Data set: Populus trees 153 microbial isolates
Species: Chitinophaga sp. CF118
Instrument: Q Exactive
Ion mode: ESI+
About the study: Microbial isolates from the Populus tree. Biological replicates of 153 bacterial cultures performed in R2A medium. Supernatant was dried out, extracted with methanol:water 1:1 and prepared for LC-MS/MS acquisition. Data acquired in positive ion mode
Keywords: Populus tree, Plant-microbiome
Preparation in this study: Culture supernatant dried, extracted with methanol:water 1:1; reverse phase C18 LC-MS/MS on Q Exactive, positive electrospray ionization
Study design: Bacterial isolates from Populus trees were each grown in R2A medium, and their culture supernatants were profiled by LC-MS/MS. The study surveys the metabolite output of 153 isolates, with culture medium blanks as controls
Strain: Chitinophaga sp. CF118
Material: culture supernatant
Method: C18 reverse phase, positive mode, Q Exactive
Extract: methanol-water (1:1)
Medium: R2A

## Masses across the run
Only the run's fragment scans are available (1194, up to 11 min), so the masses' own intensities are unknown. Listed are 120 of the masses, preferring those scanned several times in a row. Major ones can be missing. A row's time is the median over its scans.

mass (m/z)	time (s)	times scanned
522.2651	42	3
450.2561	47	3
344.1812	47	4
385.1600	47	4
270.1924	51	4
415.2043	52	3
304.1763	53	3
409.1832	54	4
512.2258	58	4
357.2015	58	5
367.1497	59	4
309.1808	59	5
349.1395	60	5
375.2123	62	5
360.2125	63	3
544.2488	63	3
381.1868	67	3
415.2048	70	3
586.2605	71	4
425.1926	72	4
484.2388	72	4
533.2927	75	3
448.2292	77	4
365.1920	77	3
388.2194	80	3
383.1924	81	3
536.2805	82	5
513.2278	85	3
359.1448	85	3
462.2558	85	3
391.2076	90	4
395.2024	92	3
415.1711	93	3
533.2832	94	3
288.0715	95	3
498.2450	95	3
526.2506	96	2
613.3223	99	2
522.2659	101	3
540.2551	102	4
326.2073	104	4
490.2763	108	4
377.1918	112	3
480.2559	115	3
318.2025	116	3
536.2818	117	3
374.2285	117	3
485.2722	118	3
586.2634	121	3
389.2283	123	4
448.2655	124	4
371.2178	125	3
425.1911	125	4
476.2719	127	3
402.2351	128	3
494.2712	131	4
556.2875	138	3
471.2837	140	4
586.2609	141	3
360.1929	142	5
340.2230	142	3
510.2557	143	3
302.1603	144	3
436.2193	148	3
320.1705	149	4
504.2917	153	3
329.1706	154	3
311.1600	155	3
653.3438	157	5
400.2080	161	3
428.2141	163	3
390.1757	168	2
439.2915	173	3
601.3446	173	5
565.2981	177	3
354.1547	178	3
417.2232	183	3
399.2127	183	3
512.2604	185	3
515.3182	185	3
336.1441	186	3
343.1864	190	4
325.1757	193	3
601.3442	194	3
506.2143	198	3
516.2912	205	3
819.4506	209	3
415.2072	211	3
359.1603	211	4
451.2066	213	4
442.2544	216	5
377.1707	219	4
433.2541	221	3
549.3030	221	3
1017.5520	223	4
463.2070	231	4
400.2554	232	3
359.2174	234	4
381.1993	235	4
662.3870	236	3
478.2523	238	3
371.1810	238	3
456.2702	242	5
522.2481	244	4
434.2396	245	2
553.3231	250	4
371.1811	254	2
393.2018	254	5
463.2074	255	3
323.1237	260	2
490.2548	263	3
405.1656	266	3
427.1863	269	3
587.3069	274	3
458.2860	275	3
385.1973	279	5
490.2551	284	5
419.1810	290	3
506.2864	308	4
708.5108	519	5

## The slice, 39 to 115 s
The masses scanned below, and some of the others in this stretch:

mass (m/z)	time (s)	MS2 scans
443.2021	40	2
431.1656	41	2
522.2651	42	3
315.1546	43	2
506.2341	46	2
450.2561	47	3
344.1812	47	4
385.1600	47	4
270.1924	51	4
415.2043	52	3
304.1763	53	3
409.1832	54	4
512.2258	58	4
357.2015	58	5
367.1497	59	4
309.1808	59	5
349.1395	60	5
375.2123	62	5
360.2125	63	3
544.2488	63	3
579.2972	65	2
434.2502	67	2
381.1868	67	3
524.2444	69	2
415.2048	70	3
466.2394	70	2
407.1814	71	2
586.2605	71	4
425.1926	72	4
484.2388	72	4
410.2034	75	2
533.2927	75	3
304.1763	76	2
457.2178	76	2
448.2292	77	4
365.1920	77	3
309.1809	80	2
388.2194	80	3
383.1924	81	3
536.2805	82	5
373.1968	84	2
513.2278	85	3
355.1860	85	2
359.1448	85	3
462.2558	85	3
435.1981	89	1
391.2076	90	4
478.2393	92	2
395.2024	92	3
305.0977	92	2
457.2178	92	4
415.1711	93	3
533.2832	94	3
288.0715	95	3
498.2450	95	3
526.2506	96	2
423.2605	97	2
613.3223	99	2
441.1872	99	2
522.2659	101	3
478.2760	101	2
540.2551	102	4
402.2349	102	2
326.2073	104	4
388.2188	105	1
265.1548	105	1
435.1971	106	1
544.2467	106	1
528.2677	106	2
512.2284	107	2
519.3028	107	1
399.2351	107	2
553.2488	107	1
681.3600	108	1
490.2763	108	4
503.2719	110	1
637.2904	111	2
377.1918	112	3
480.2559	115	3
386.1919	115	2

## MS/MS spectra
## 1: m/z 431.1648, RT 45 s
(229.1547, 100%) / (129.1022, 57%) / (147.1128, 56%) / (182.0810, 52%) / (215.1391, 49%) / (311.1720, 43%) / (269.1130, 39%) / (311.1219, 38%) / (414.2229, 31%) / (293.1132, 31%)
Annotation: C18H27N2O10+; most likely C18H26N2O10 as [M+H]+. No structure assigned. A better scan would help confirm this. Estimated probability 0.79.
Annotated peaks:
  311.1720 C16H25NO5+•
  293.1132 C14H17N2O5+
  269.1130 C12H17N2O5+
  229.1547 C11H21N2O3+
  215.1391 C10H19N2O3+
  182.0810 C9H12NO3+
  147.1128 C6H15N2O2+

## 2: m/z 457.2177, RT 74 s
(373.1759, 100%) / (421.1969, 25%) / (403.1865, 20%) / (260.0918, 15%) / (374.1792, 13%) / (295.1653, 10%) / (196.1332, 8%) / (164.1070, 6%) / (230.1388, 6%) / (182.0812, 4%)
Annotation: C21H33N2O9+; most likely C21H32N2O9 as [M+H]+. No structure assigned. Estimated probability 0.88.
Annotated peaks:
  421.1969 C21H29N2O7+
  403.1865 C21H27N2O6+
  373.1759 C20H25N2O5+
  295.1653 C15H23N2O4+
  230.1388 C11H20NO4+
  196.1332 C11H18NO2+
  182.0812 C9H12NO3+
  164.1070 C10H14NO+

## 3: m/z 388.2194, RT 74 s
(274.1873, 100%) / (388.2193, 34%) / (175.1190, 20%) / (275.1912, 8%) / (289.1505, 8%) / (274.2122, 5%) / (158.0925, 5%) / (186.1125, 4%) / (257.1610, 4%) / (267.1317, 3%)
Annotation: C16H30N5O6+; most likely C16H29N5O6 as [M+H]+. No structure assigned. Estimated probability 0.72.
Annotated peaks:
  388.2193 C16H30N5O6+ (precursor)
  289.1505 C11H21N4O5+
  274.2122 C13H28N3O3+
  274.1873 C11H24N5O3+
  175.1190 C6H15N4O2+
  158.0925 C6H12N3O2+

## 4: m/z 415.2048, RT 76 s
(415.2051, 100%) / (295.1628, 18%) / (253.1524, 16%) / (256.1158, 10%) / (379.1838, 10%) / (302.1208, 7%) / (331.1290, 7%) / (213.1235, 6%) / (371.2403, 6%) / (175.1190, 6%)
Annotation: C17H32N2NaO8+; most likely C17H32N2O8 as [M+Na]+. No structure assigned. A better scan would help confirm this. Estimated probability 0.82.
Annotated peaks:
  415.2051 C17H32N2NaO8+ (precursor)
  302.1208 C11H21NNaO7+
  295.1628 C13H24N2NaO4+
  256.1158 C10H19NNaO5+
  253.1524 C11H22N2NaO3+
  213.1235 C10H17N2O3+

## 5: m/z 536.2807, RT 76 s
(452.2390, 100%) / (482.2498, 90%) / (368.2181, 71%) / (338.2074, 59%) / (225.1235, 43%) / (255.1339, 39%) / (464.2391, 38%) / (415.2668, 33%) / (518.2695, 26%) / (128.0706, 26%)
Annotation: Neutral losses: H2O to 518.2695, 3 H2O to 482.2498. Small ions: 128.0706 C6H10NO2+.

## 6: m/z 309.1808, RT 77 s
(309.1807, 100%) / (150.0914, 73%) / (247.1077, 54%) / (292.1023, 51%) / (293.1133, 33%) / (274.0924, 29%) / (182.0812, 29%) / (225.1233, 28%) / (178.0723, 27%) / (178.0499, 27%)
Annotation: C16H25N2O4+; most likely C16H24N2O4 as [M+H]+. No structure assigned. Estimated probability 0.77.
Annotated peaks:
  309.1807 C16H25N2O4+ (precursor)
  247.1077 C13H15N2O3+
  225.1233 C11H17N2O3+
  182.0812 C9H12NO3+
  178.0499 C9H8NO3+
  150.0914 C9H12NO+

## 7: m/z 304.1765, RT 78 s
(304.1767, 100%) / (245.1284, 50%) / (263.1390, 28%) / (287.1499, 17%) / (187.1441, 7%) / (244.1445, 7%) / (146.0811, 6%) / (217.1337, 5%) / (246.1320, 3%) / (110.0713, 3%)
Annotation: C15H22N5O2+; most likely C15H21N5O2 as [M+H]+. No structure assigned. Estimated probability 0.79.
Chance of each structure for C15H21N5O2 [M+H]+:
  N=C(N)NCCCC1NC(=O)C(Cc2ccccc2)NC1=O: 0.46
  none of these: 0.54
Annotated peaks:
  304.1767 C15H22N5O2+ (precursor)
  287.1499 C15H19N4O2+
  263.1390 C12H17N5O2+•
  245.1284 C14H17N2O2+
  244.1445 C14H18N3O+
  217.1337 C13H17N2O+
  187.1441 C9H19N2O2+
  110.0713 C5H8N3+

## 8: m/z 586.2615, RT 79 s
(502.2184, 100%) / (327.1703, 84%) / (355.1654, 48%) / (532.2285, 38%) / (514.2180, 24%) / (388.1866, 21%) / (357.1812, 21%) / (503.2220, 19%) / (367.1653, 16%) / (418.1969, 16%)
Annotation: Neutral losses: 3 H2O to 532.2285.

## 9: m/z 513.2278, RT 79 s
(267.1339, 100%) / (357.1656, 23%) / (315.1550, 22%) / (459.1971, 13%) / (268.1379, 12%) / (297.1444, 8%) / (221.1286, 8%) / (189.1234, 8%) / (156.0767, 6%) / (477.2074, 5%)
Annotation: Neutral losses: 3 H2O to 459.1971. Small ions: 156.0767 C6H10N3O2+.

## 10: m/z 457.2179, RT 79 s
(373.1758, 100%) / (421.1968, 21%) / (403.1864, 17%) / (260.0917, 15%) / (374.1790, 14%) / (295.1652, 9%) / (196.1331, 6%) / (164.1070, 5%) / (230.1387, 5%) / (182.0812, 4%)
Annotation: C21H33N2O9+; most likely C21H32N2O9 as [M+H]+. No structure assigned. Estimated probability 0.88.
Annotated peaks:
  421.1968 C21H29N2O7+
  403.1864 C21H27N2O6+
  373.1758 C20H25N2O5+
  295.1652 C15H23N2O4+
  230.1387 C11H20NO4+
  196.1331 C11H18NO2+
  164.1070 C10H14NO+

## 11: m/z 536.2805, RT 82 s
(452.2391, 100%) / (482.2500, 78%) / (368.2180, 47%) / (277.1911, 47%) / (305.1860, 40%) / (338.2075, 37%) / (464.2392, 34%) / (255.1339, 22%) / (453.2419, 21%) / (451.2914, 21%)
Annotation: Neutral losses: 3 H2O to 482.2500.

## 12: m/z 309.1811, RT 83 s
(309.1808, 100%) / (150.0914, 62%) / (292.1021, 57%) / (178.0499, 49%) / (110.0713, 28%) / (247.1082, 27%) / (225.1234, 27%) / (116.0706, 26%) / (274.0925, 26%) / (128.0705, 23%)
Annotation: C16H25N2O4+; most likely C16H24N2O4 as [M+H]+. No structure assigned. Estimated probability 0.76.
Annotated peaks:
  309.1808 C16H25N2O4+ (precursor)
  247.1082 C13H15N2O3+
  225.1234 C11H17N2O3+
  178.0499 C9H8NO3+
  150.0914 C9H12NO+
  128.0705 C6H10NO2+
  116.0706 C5H10NO2+

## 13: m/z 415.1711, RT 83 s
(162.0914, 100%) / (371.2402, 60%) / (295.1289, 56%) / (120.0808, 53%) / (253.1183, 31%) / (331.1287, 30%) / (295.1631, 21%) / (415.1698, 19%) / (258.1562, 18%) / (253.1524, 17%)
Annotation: C18H27N2O9+; most likely C18H26N2O9 as [M+H]+. No structure assigned. Estimated probability 0.88.
Annotated peaks:
  415.1698 C18H27N2O9+ (precursor)
  331.1287 C17H19N2O5+
  295.1289 C14H19N2O5+
  253.1183 C12H17N2O4+
  162.0914 C10H12NO+

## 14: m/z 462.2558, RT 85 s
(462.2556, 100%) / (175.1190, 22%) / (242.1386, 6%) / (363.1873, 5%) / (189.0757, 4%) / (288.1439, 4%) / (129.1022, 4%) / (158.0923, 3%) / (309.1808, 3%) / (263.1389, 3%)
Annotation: Ion formula probably C19H36N5O8+. This ion alone may not settle the call. Estimated probability 0.53.
Annotated peaks:
  462.2556 C19H36N5O8+ (precursor)
  363.1873 C14H27N4O7+
  309.1808 C16H25N2O4+
  288.1439 C13H22NO6+
  242.1386 C12H20NO4+
  189.0757 C8H13O5+
  175.1190 C6H15N4O2+
  158.0923 C6H12N3O2+

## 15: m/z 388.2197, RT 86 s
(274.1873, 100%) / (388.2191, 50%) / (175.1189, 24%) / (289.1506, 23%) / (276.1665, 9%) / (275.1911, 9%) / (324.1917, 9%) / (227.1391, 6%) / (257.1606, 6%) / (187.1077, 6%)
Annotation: Ion formula probably C16H30N5O6+. Estimated probability 0.64.
Annotated peaks:
  388.2191 C16H30N5O6+ (precursor)
  289.1506 C11H21N4O5+
  276.1665 C10H22N5O4+
  274.1873 C11H24N5O3+
  257.1606 C11H21N4O3+
  227.1391 C11H19N2O3+
  187.1077 C8H15N2O3+
  175.1189 C6H15N4O2+

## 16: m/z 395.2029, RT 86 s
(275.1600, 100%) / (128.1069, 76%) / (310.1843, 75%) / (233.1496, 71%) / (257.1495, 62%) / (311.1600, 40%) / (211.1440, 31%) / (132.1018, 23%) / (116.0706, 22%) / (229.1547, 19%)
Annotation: Ion formula probably C16H31N2O9+. Estimated probability 0.53.
Annotated peaks:
  311.1600 C15H23N2O5+
  275.1600 C12H23N2O5+
  257.1495 C12H21N2O4+
  233.1496 C10H21N2O4+
  229.1547 C11H21N2O3+
  211.1440 C11H19N2O2+
  132.1018 C6H14NO2+
  128.1069 C7H14NO+
  116.0706 C5H10NO2+

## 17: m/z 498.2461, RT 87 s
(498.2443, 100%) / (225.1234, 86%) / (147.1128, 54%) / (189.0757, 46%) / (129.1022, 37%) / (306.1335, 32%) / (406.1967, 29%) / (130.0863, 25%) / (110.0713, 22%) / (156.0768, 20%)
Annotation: Ion formula probably C23H36N3O9+. This ion alone may not settle the call. Estimated probability 0.55.
Annotated peaks:
  498.2443 C23H36N3O9+ (precursor)
  406.1967 C20H28N3O6+
  306.1335 C16H20NO5+
  225.1234 C11H17N2O3+
  189.0757 C8H13O5+
  156.0768 C6H10N3O2+
  147.1128 C6H15N2O2+
  130.0863 C6H12NO2+
  110.0713 C5H8N3+

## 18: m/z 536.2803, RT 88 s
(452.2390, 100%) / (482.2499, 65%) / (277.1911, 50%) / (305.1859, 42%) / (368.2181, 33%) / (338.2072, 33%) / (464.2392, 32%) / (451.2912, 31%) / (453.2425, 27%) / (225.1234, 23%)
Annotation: Neutral losses: 3 H2O to 482.2499.

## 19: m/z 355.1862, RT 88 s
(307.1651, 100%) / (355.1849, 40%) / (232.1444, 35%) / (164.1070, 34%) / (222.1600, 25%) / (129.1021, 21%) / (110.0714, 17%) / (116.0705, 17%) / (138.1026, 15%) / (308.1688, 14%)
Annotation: Ion formula probably C17H27N2O6+. A better scan would help confirm this. Estimated probability 0.80.
Annotated peaks:
  355.1849 C17H27N2O6+ (precursor)
  307.1651 C16H23N2O4+
  164.1070 C10H14NO+
  116.0705 C5H10NO2+

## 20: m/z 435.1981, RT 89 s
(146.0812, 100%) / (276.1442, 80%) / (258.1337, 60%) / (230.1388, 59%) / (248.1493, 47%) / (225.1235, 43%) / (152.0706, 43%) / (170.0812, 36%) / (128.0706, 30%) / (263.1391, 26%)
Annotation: Candidate ion formulas, none certain: C18H31N2O10+, score 0.71. If right, neutral C18H30N2O10, [M+H]+. If C18H31N2O10+: peaks explained: 276.1442 C12H22NO6+, 258.1337 C12H20NO5+, 248.1493 C11H22NO5+, 230.1388 C11H20NO4+, 225.1235 C11H17N2O3+, 170.0812 C8H12NO3+, 152.0706 C8H10NO2+, 146.0812 C6H12NO3+, 128.0706 C6H10NO2+.

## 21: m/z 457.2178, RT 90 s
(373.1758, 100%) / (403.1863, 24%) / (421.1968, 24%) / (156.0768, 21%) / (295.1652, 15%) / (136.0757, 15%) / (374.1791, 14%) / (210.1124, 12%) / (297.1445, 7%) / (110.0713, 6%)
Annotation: C21H33N2O9+; most likely C21H32N2O9 as [M+H]+. No structure assigned. A better scan would help confirm this. Estimated probability 0.80.
Annotated peaks:
  421.1968 C21H29N2O7+
  403.1863 C21H27N2O6+
  373.1758 C20H25N2O5+
  297.1445 C14H21N2O5+
  295.1652 C15H23N2O4+
  210.1124 C11H16NO3+
  136.0757 C8H10NO+

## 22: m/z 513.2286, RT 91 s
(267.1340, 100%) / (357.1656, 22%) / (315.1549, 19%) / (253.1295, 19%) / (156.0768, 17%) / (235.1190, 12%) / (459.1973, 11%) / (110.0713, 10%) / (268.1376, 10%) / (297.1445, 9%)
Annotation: Neutral losses: 3 H2O to 459.1973. Small ions: 156.0768 C6H10N3O2+, 110.0713 C5H8N3+.

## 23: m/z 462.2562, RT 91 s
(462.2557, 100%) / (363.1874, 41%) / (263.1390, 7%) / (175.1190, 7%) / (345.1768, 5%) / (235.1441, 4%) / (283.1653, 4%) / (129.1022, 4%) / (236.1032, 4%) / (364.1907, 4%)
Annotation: Ion formula probably C19H36N5O8+. This ion alone may not settle the call. Estimated probability 0.73.
Annotated peaks:
  462.2557 C19H36N5O8+ (precursor)
  363.1874 C14H27N4O7+
  345.1768 C14H25N4O6+
  283.1653 C14H23N2O4+
  236.1032 C11H14N3O3+
  235.1441 C13H19N2O2+
  175.1190 C6H15N4O2+

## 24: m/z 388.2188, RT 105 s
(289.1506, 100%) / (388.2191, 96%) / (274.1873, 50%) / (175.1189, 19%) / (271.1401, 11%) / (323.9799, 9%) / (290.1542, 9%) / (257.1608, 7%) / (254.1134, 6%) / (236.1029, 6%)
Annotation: Ion formula probably C16H30N5O6+. Estimated probability 0.72.
Annotated peaks:
  388.2191 C16H30N5O6+ (precursor)
  289.1506 C11H21N4O5+
  274.1873 C11H24N5O3+
  271.1401 C11H19N4O4+
  257.1608 C11H21N4O3+
  254.1134 C11H16N3O4+
  175.1189 C6H15N4O2+

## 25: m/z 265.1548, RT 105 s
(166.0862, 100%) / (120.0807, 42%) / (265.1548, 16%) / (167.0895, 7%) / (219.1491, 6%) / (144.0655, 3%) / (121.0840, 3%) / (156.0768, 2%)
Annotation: Tentatively 2-(5-aminopentanoylamino)-3-phenylpropanoic acid, NCCCCC(=O)NC(Cc1ccccc1)C(=O)O or a related isomer (C14H20N2O3, [M+H]+). Estimated probability 0.51.
Chance of each structure for C14H20N2O3 [M+H]+:
  2-(5-aminopentanoylamino)-3-phenylpropanoic acid, NCCCCC(=O)NC(Cc1ccccc1)C(=O)O: 0.13
  2-(4-aminopentanoylamino)-3-phenylpropanoic acid, CC(N)CCC(=O)NC(Cc1ccccc1)C(=O)O: 0.11
  2-[(4-amino-2-methylbutanoyl)amino]-3-phenylpropanoic acid, CC(CCN)C(=O)NC(Cc1ccccc1)C(=O)O: 0.04
  none of these: 0.72
Annotated peaks:
  265.1548 C14H21N2O3+ (precursor)
  219.1491 C13H19N2O+
  166.0862 C9H12NO2+

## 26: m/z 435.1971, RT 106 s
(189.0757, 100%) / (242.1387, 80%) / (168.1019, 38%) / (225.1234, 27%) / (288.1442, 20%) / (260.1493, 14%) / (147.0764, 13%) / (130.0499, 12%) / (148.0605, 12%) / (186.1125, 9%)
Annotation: C18H31N2O10+; most likely C18H30N2O10 as [M+H]+. No structure assigned. Estimated probability 0.87.
Annotated peaks:
  288.1442 C13H22NO6+
  260.1493 C12H22NO5+
  242.1387 C12H20NO4+
  225.1234 C11H17N2O3+
  189.0757 C8H13O5+
  186.1125 C9H16NO3+
  168.1019 C9H14NO2+
  148.0605 C5H10NO4+
  147.0764 C5H11N2O3+
  130.0499 C5H8NO3+

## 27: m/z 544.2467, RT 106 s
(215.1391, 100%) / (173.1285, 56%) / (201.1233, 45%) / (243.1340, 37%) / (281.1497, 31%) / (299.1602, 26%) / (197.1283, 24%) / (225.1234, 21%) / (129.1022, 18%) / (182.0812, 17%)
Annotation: Small ions: 173.1285 C8H17N2O2+.

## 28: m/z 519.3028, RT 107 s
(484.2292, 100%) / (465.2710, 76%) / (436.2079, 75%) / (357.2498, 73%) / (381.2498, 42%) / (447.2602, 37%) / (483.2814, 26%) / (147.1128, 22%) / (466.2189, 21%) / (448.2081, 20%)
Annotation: C23H43N4O9+; most likely C23H42N4O9 as [M+H]+. No structure assigned. Estimated probability 0.90.
Annotated peaks:
  483.2814 C23H39N4O7+
  465.2710 C23H37N4O6+
  357.2498 C17H33N4O4+
  147.1128 C6H15N2O2+

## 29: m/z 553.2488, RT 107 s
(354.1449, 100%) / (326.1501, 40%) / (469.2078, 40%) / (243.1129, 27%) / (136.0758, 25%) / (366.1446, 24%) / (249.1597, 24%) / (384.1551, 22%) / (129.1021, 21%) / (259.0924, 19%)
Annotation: C25H37N4O10+; most likely C25H36N4O10 as [M+H]+. No structure assigned. A better scan would help confirm this. Estimated probability 0.70.
Annotated peaks:
  326.1501 C18H20N3O3+
  259.0924 C10H15N2O6+
  249.1597 C14H21N2O2+
  243.1129 C14H15N2O2+
  136.0758 C8H10NO+

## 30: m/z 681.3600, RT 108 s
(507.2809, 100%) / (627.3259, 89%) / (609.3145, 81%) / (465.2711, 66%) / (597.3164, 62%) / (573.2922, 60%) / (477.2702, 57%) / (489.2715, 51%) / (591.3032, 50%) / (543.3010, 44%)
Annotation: Candidate ion formulas, none certain: C34H53N2O12+, score 0.61. If right, neutral C34H52N2O12, [M+H]+. If C34H53N2O12+: assigned product ions: 597.3164 C33H45N2O8+, 573.2922 C28H45O12+, 507.2809 C24H43O11+, 489.2715 C24H41O10+, 477.2702 C23H41O10+, 465.2711 C22H41O10+.

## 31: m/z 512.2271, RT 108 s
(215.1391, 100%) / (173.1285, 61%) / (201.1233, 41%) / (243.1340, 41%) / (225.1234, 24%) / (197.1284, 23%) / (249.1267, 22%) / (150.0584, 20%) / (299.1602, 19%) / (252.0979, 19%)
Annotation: C20H38N3O10S+; most likely C20H37N3O10S as [M+H]+. No structure assigned. Estimated probability 0.87.
Annotated peaks:
  299.1602 C14H23N2O5+
  252.0979 C11H14N3O4+
  243.1340 C11H19N2O4+
  225.1234 C11H17N2O3+
  215.1391 C10H19N2O3+
  201.1233 C9H17N2O3+
  197.1284 C10H17N2O2+
  173.1285 C8H17N2O2+
  150.0584 C5H12NO2S+

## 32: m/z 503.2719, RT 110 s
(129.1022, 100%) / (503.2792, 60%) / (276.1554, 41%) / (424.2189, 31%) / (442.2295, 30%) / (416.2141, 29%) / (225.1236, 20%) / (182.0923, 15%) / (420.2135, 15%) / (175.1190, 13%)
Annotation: Unknown.

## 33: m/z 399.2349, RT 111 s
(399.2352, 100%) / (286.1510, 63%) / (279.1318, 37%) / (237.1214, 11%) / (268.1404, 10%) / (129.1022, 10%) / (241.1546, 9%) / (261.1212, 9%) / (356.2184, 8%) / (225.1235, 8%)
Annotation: Ion formula probably C17H31N6O5+. Estimated probability 0.64.
Annotated peaks:
  399.2352 C17H31N6O5+ (precursor)
  286.1510 C11H20N5O4+
  279.1318 C12H17N5O3+•
  268.1404 C11H18N5O3+
  241.1546 C12H21N2O3+
  237.1214 C10H15N5O2+•
  225.1235 C11H17N2O3+

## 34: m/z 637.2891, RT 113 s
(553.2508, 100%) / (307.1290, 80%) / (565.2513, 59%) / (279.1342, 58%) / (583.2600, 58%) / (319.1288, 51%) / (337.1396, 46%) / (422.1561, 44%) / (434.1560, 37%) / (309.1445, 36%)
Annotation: Unassigned.

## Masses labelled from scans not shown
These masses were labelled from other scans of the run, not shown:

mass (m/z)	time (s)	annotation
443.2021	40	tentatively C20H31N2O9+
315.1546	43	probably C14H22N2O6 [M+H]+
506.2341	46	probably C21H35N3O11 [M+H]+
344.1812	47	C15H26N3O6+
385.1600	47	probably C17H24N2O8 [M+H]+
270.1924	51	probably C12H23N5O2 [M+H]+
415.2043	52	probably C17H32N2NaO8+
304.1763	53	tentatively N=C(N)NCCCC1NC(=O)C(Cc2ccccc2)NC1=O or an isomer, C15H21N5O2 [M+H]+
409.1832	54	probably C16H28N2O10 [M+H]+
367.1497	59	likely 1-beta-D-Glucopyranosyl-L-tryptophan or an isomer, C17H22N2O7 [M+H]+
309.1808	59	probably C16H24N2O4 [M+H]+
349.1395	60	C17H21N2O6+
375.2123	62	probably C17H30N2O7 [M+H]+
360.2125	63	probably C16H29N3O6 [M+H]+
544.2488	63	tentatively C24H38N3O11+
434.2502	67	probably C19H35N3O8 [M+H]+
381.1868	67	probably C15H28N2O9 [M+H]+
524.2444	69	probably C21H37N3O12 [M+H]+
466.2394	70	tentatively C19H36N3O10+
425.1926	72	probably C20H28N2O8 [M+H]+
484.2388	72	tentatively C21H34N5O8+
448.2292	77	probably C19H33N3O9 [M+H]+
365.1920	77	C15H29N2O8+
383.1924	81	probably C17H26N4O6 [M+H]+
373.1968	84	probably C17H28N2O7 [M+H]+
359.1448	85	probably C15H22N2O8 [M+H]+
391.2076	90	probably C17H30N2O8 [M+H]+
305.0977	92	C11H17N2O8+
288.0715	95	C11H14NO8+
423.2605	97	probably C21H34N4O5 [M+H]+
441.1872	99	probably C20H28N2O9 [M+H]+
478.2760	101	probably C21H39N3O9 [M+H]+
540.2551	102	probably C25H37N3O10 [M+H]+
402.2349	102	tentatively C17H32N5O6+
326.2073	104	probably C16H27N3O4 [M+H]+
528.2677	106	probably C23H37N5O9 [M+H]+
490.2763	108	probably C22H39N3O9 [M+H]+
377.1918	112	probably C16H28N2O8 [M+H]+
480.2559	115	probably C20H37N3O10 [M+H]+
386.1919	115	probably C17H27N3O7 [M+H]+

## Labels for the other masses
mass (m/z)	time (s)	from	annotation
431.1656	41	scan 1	probably C18H26N2O10 [M+H]+
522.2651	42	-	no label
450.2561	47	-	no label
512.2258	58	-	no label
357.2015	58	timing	probably [M+H-H2O]+ of the molecule that gives 375.2123 (C17H30N2O7)
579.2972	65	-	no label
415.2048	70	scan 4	probably C17H32N2O8 [M+Na]+
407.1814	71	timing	probably [M+H-H2O]+ of the molecule that gives 425.1926 (C20H28N2O8)
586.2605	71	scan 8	no label
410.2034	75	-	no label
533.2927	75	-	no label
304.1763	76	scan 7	probably C15H21N5O2 [M+H]+
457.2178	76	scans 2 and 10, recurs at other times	probably C21H32N2O9 [M+H]+ (perhaps background, or a peak's tail)
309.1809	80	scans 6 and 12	probably C16H24N2O4 [M+H]+
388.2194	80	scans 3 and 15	probably C16H29N5O6 [M+H]+
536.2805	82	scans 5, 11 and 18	no label
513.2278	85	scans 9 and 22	no label
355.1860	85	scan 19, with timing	probably [M+H-H2O]+ of the molecule that gives 373.1968 (C17H28N2O7)
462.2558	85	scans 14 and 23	tentatively C19H36N5O8+
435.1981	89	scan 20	no label
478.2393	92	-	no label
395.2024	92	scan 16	tentatively C16H31N2O9+
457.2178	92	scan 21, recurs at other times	probably C21H32N2O9 [M+H]+ (perhaps background, or a peak's tail)
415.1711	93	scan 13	probably C18H26N2O9 [M+H]+
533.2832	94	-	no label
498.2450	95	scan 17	tentatively C23H36N3O9+
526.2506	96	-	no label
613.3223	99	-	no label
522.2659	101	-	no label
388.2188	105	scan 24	tentatively C16H30N5O6+
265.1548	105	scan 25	tentatively 2-(5-aminopentanoylamino)-3-phenylpropanoic acid or an isomer, C14H20N2O3 [M+H]+
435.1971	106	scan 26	probably C18H30N2O10 [M+H]+
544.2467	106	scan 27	no label
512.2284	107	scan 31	probably C20H37N3O10S [M+H]+
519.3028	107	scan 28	probably C23H42N4O9 [M+H]+
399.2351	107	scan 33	tentatively C17H31N6O5+
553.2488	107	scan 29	probably C25H36N4O10 [M+H]+
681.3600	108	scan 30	no label
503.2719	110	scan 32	no label
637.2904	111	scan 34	no label

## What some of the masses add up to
- At 62 s, 2 masses probably come from one molecule, C17H30N2O7: 375.2123 [M+H]+ and 357.2015 [M+H-H2O]+.
- At 72 s, 2 masses probably come from one molecule, C20H28N2O8: 425.1926 [M+H]+ and 407.1814 [M+H-H2O]+.
- At 84 s, 2 masses probably come from one molecule, C17H28N2O7: 373.1968 [M+H]+ and 355.1860 [M+H-H2O]+.